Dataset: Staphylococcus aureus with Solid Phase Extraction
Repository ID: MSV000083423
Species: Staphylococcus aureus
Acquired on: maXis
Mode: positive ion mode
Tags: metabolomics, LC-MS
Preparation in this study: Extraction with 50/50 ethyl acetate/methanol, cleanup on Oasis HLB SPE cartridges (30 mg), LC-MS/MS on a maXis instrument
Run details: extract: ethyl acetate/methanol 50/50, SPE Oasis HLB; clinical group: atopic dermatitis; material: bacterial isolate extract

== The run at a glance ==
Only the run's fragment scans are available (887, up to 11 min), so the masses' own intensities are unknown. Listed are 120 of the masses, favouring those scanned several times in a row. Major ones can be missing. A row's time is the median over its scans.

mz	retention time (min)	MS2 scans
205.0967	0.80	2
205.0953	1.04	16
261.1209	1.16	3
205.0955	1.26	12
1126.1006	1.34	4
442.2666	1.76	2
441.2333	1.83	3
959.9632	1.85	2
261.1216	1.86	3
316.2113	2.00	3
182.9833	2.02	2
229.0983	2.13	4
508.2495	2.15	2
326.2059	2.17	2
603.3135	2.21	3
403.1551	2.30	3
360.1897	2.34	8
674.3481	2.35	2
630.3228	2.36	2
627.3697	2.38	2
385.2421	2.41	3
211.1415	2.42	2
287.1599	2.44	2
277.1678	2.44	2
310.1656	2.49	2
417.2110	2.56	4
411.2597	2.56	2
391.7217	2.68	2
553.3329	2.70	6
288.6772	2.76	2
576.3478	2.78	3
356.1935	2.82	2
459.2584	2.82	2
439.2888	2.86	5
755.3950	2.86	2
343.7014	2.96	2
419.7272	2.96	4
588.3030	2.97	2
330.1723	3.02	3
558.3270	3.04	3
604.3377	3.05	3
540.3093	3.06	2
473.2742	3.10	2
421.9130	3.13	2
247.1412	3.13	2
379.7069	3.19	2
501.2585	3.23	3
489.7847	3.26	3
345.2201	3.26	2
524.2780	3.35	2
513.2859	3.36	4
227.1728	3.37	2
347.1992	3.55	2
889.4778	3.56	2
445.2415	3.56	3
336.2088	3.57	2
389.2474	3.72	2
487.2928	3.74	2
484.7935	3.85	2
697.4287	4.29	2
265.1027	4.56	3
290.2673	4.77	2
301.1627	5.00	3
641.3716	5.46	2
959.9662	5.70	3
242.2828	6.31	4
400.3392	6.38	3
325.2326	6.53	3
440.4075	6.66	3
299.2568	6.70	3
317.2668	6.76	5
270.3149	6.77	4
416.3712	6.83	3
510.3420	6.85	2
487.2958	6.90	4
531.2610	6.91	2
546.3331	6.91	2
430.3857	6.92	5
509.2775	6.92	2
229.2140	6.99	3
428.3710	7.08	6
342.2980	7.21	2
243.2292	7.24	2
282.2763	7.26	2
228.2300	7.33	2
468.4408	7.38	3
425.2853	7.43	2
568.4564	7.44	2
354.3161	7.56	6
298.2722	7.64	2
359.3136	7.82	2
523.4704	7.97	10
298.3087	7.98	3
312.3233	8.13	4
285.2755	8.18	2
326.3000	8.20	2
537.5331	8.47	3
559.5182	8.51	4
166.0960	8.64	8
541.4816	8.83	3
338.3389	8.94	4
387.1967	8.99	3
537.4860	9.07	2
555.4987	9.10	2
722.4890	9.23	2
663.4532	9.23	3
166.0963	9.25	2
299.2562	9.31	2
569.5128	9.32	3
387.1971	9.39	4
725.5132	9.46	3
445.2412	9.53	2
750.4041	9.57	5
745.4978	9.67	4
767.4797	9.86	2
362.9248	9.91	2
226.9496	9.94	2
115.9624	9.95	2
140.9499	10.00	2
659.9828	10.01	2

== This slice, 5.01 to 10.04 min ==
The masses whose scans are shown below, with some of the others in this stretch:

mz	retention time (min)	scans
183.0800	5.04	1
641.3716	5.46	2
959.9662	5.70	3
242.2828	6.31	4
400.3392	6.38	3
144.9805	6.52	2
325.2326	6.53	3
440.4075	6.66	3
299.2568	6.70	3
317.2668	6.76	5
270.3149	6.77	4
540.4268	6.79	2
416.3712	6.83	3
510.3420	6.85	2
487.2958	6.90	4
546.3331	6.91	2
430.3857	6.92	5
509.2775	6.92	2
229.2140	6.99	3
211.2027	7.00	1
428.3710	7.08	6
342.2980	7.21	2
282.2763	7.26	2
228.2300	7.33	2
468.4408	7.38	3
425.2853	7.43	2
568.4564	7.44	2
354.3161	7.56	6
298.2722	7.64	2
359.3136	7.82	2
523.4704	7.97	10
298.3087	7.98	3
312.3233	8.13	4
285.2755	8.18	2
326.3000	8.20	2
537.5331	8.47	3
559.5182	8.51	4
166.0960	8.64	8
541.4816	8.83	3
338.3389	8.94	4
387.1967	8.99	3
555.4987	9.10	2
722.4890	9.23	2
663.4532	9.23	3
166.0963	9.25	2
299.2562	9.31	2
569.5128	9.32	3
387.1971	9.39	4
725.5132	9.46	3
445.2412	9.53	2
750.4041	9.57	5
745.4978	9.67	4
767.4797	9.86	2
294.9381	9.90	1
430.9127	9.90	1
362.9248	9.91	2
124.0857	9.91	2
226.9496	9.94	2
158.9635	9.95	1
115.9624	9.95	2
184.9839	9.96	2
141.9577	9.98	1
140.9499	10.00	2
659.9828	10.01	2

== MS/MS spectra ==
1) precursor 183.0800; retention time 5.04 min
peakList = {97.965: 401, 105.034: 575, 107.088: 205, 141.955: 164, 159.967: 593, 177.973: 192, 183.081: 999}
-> C13H10O, seen as [M+H]+; assigned to Benzophenone, O=C(c1ccccc1)c1ccccc1.

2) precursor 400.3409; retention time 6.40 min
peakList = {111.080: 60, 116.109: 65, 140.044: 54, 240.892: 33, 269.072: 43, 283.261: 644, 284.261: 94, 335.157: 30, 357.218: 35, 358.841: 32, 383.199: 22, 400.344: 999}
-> Ion formula probably C23H46NO4+. (p = 0.79).
Peak assignments:
- 111.080 C7H11O+
- 283.261 C18H35O2+ loss of C5H11NO2
- 400.344 C23H46NO4+ (precursor)

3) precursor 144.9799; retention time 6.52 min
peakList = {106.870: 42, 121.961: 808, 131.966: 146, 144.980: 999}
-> Reads as inorganic or metal-containing ion. This scan alone may not settle the call. (p = 0.78)

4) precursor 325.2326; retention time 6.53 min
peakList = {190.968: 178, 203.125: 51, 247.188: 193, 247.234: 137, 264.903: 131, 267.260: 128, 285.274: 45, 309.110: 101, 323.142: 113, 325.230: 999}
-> Ion formula C17H34NaO4+; adduct and structure open. This ion alone may not settle the call.

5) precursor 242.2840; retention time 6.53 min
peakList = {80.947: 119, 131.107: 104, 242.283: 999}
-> Ion formula C16H36N+; adduct and structure open. This scan alone may not settle the call.

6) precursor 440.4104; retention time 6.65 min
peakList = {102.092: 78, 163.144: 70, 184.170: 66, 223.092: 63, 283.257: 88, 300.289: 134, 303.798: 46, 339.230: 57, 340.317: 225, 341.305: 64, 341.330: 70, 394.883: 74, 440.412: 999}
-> Ion C27H54NO3+, likely [M+H]+ of C27H53NO3; structure open. This scan alone may not settle the call. (p = 0.80).
Peak assignments:
- 102.092 C5H12NO+
- 184.170 C11H22NO+
- 300.289 C18H38NO2+ loss of C9H16O
- 340.317 C21H42NO2+ loss of C6H12O
- 341.305 C21H41O3+ loss of C6H13N
- 440.412 C27H54NO3+ (precursor)
Structure candidates for C27H53NO3 [M+H]+, most likely first:
- 18% CCCCCCCCCCCCCCCC(=O)OCCN1C(C)(C)CC(O)CC1(C)C (in silico)
- 82% not listed

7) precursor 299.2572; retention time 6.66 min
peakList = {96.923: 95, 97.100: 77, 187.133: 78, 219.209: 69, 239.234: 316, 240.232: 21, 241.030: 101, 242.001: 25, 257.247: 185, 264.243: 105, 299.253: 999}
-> Ion formula probably C18H35O3+. (p = 0.81).
Peak assignments:
- 97.100 C7H13+
- 187.133 C10H19O3+ loss of C8H16
- 219.209 C16H27+
- 239.234 C16H31O+ loss of C2H4O2
- 257.247 C16H33O2+ loss of C2H2O
Structure candidates for C18H34O3 [M+H]+, most likely first:
- 12% 3-oxohexadecyl acetate, CCCCCCCCCCCCCC(=O)CCOC(C)=O
- 4% acetyl hexadecanoate, CCCCCCCCCCCCCCCC(=O)OC(C)=O
- 84% not listed

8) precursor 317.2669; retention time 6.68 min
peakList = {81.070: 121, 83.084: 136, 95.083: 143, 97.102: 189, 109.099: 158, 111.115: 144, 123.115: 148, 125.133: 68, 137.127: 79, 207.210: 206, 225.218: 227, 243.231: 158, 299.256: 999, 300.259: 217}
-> Likely the lipid MG 15:0 (C18H36O4, [M+H]+). (p = 0.80).
Peak assignments:
- 81.070 C6H9+
- 83.084 C6H11+
- 97.102 C7H13+
- 109.099 C8H13+
- 111.115 C8H15+
- 123.115 C9H15+
- 125.133 C9H17+ loss of C9H20O4
- 207.210 C15H27+
- 243.231 C15H31O2+ loss of C3H6O2
- 299.256 C18H35O3+ loss of H2O

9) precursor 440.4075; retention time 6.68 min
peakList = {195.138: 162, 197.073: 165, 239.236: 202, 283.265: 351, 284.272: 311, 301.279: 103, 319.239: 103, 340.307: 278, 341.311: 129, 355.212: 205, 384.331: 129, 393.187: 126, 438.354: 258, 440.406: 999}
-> Ion formula probably C27H54NO3+. This scan alone may not settle the call.

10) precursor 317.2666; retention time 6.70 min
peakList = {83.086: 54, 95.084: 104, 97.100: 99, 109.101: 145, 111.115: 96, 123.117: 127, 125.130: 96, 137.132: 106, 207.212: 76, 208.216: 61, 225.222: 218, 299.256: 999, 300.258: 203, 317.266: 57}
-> Likely the lipid MG 15:0 (C18H36O4, [M+H]+). (p = 0.79).
Peak assignments:
- 83.086 C6H11+
- 95.084 C7H11+
- 97.100 C7H13+
- 109.101 C8H13+
- 111.115 C8H15+
- 123.117 C9H15+
- 137.132 C10H17+
- 207.212 C15H27+
- 225.222 C15H29O+ loss of C3H8O3
- 299.256 C18H35O3+ loss of H2O
- 317.266 C18H37O4+ (precursor)

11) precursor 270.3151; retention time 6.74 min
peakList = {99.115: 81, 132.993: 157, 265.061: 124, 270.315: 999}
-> Ion formula C18H40N+; adduct and structure open.

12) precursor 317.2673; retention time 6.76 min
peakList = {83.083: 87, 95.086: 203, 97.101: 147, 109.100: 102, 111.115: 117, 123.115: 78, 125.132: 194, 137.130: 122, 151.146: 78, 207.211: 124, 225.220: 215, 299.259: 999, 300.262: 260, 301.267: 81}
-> Likely the lipid MG 15:0 (C18H36O4, [M+H]+). (p = 0.78).
Peak assignments:
- 95.086 C7H11+
- 97.101 C7H13+
- 109.100 C8H13+
- 111.115 C8H15+
- 123.115 C9H15+
- 125.132 C9H17+ loss of C9H20O4
- 137.130 C10H17+
- 151.146 C11H19+
- 207.211 C15H27+
- 225.220 C15H29O+ loss of C3H8O3
- 299.259 C18H35O3+ loss of H2O

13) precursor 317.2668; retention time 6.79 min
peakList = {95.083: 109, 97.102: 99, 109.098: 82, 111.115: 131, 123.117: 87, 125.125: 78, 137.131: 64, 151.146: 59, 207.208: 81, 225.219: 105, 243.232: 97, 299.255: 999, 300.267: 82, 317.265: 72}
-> Likely the lipid MG 15:0 (C18H36O4, [M+H]+). (p = 0.78).
Peak assignments:
- 97.102 C7H13+
- 111.115 C8H15+
- 123.117 C9H15+
- 137.131 C10H17+
- 151.146 C11H19+
- 207.208 C15H27+
- 225.219 C15H29O+ loss of C3H8O3
- 243.232 C15H31O2+ loss of C3H6O2
- 299.255 C18H35O3+ loss of H2O
- 317.265 C18H37O4+ (precursor)

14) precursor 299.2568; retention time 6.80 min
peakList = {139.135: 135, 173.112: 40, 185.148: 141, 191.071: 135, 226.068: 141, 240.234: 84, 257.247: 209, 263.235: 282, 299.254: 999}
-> Ion formula probably C18H35O3+.

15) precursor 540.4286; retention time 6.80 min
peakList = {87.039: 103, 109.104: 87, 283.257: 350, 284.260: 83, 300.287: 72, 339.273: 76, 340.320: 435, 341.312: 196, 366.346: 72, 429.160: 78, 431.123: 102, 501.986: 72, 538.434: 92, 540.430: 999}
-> Ion formula probably C31H58NO6+. This scan alone may not settle the call.

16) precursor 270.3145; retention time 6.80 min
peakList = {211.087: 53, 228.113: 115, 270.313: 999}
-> Ion formula C18H40N+; adduct and structure open. This scan alone may not settle the call.

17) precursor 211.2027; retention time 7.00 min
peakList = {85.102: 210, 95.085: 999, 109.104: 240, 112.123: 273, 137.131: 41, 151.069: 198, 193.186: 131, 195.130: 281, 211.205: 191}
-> Candidate ion formulas, none certain: C14H27O+, score 0.23.

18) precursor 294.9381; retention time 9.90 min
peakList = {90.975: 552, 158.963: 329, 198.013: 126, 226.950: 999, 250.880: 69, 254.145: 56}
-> Reads as salt cluster ion. (p = 0.97)

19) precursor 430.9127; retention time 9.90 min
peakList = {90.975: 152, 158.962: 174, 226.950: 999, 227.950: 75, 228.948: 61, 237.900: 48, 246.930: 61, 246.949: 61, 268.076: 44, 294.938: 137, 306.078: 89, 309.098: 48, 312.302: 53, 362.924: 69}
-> Reads as salt cluster ion. (p = 0.80)

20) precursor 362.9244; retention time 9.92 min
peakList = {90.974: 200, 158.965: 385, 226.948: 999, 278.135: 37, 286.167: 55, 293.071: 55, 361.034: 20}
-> Reads as salt cluster ion. (p = 0.80)

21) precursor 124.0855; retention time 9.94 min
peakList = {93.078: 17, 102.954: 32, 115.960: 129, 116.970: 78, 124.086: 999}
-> Ion formula probably C6H10N3+. May be an in-source fragment.

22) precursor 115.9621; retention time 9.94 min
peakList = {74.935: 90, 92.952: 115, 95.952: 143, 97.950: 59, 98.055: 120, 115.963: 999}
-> Reads as inorganic or metal-containing ion. This scan alone may not settle the call. (p = 0.70)

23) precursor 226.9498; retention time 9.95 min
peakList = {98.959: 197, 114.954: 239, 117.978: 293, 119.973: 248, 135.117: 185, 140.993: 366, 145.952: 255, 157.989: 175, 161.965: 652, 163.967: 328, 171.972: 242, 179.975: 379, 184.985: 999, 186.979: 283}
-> Reads as salt cluster ion. This scan alone may not settle the call. (p = 0.77)

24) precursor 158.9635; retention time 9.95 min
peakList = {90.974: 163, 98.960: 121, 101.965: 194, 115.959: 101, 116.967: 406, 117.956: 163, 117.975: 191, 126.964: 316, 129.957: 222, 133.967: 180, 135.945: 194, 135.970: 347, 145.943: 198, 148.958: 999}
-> Reads as salt cluster ion. This scan alone may not settle the call. (p = 0.69)

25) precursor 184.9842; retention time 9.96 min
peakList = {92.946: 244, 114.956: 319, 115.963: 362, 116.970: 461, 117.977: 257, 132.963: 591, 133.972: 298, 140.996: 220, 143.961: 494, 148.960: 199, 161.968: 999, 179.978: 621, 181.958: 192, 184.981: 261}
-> Reads as inorganic or metal-containing ion. (p = 0.80)

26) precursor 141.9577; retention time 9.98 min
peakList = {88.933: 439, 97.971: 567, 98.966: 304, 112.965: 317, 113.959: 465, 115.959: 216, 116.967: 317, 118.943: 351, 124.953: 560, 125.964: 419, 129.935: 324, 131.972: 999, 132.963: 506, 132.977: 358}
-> Reads as inorganic or metal-containing ion. This scan alone may not settle the call. (p = 0.78)

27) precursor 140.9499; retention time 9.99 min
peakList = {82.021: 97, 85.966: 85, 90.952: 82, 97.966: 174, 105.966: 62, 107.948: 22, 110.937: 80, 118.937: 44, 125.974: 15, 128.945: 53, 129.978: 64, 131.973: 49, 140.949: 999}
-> Reads as inorganic or metal-containing ion. This scan alone may not settle the call. (p = 0.64)

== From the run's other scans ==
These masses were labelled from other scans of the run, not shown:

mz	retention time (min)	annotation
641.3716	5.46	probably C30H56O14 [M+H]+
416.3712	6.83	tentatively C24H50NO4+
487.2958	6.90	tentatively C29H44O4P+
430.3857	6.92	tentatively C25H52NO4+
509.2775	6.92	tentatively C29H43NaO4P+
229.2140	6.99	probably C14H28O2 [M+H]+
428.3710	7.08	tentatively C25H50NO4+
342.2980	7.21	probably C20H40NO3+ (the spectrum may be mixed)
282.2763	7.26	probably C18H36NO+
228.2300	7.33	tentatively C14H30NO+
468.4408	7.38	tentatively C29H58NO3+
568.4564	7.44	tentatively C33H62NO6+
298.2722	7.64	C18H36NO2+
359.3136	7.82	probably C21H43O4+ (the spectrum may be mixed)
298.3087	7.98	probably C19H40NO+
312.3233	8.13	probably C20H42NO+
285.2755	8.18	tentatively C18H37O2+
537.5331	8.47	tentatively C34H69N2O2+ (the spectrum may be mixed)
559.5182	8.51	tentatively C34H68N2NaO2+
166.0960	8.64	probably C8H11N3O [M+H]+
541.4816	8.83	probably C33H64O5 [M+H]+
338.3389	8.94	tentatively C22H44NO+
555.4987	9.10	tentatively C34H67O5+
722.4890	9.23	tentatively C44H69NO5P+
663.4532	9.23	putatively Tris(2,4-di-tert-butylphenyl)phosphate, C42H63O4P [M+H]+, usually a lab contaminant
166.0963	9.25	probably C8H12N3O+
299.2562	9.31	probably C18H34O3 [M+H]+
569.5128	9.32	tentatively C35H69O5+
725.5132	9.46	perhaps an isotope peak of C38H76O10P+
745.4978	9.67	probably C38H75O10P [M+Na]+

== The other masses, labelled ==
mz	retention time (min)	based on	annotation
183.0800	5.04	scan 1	likely Benzophenone, C13H10O [M+H]+, usually a lab contaminant
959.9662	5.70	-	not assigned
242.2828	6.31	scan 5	probably C16H36N+
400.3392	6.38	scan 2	tentatively C23H46NO4+
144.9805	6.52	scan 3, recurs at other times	probably an inorganic or metal-containing ion (perhaps background, or a peak's tail)
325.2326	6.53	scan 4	probably C17H34NaO4+
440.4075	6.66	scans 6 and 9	probably C27H53NO3 [M+H]+
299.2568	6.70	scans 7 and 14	tentatively C18H35O3+
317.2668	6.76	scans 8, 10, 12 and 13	likely MG 15:0, C18H36O4 [M+H]+
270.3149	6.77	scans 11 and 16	probably C18H40N+
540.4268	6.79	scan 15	tentatively C31H58NO6+
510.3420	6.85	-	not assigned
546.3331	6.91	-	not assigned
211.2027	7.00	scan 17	not assigned
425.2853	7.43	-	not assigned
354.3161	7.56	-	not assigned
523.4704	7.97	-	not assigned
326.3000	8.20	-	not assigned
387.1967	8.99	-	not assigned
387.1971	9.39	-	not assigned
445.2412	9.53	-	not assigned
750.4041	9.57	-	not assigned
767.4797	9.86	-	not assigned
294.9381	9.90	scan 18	probably a salt cluster ion
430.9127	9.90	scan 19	probably a salt cluster ion
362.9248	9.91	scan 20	probably a salt cluster ion
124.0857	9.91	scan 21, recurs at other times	tentatively C6H10N3+ (perhaps background, or a peak's tail)
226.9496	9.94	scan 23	probably a salt cluster ion
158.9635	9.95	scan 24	probably a salt cluster ion
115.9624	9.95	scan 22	probably an inorganic or metal-containing ion
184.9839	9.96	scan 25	probably an inorganic or metal-containing ion
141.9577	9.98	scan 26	probably an inorganic or metal-containing ion
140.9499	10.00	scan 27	probably an inorganic or metal-containing ion
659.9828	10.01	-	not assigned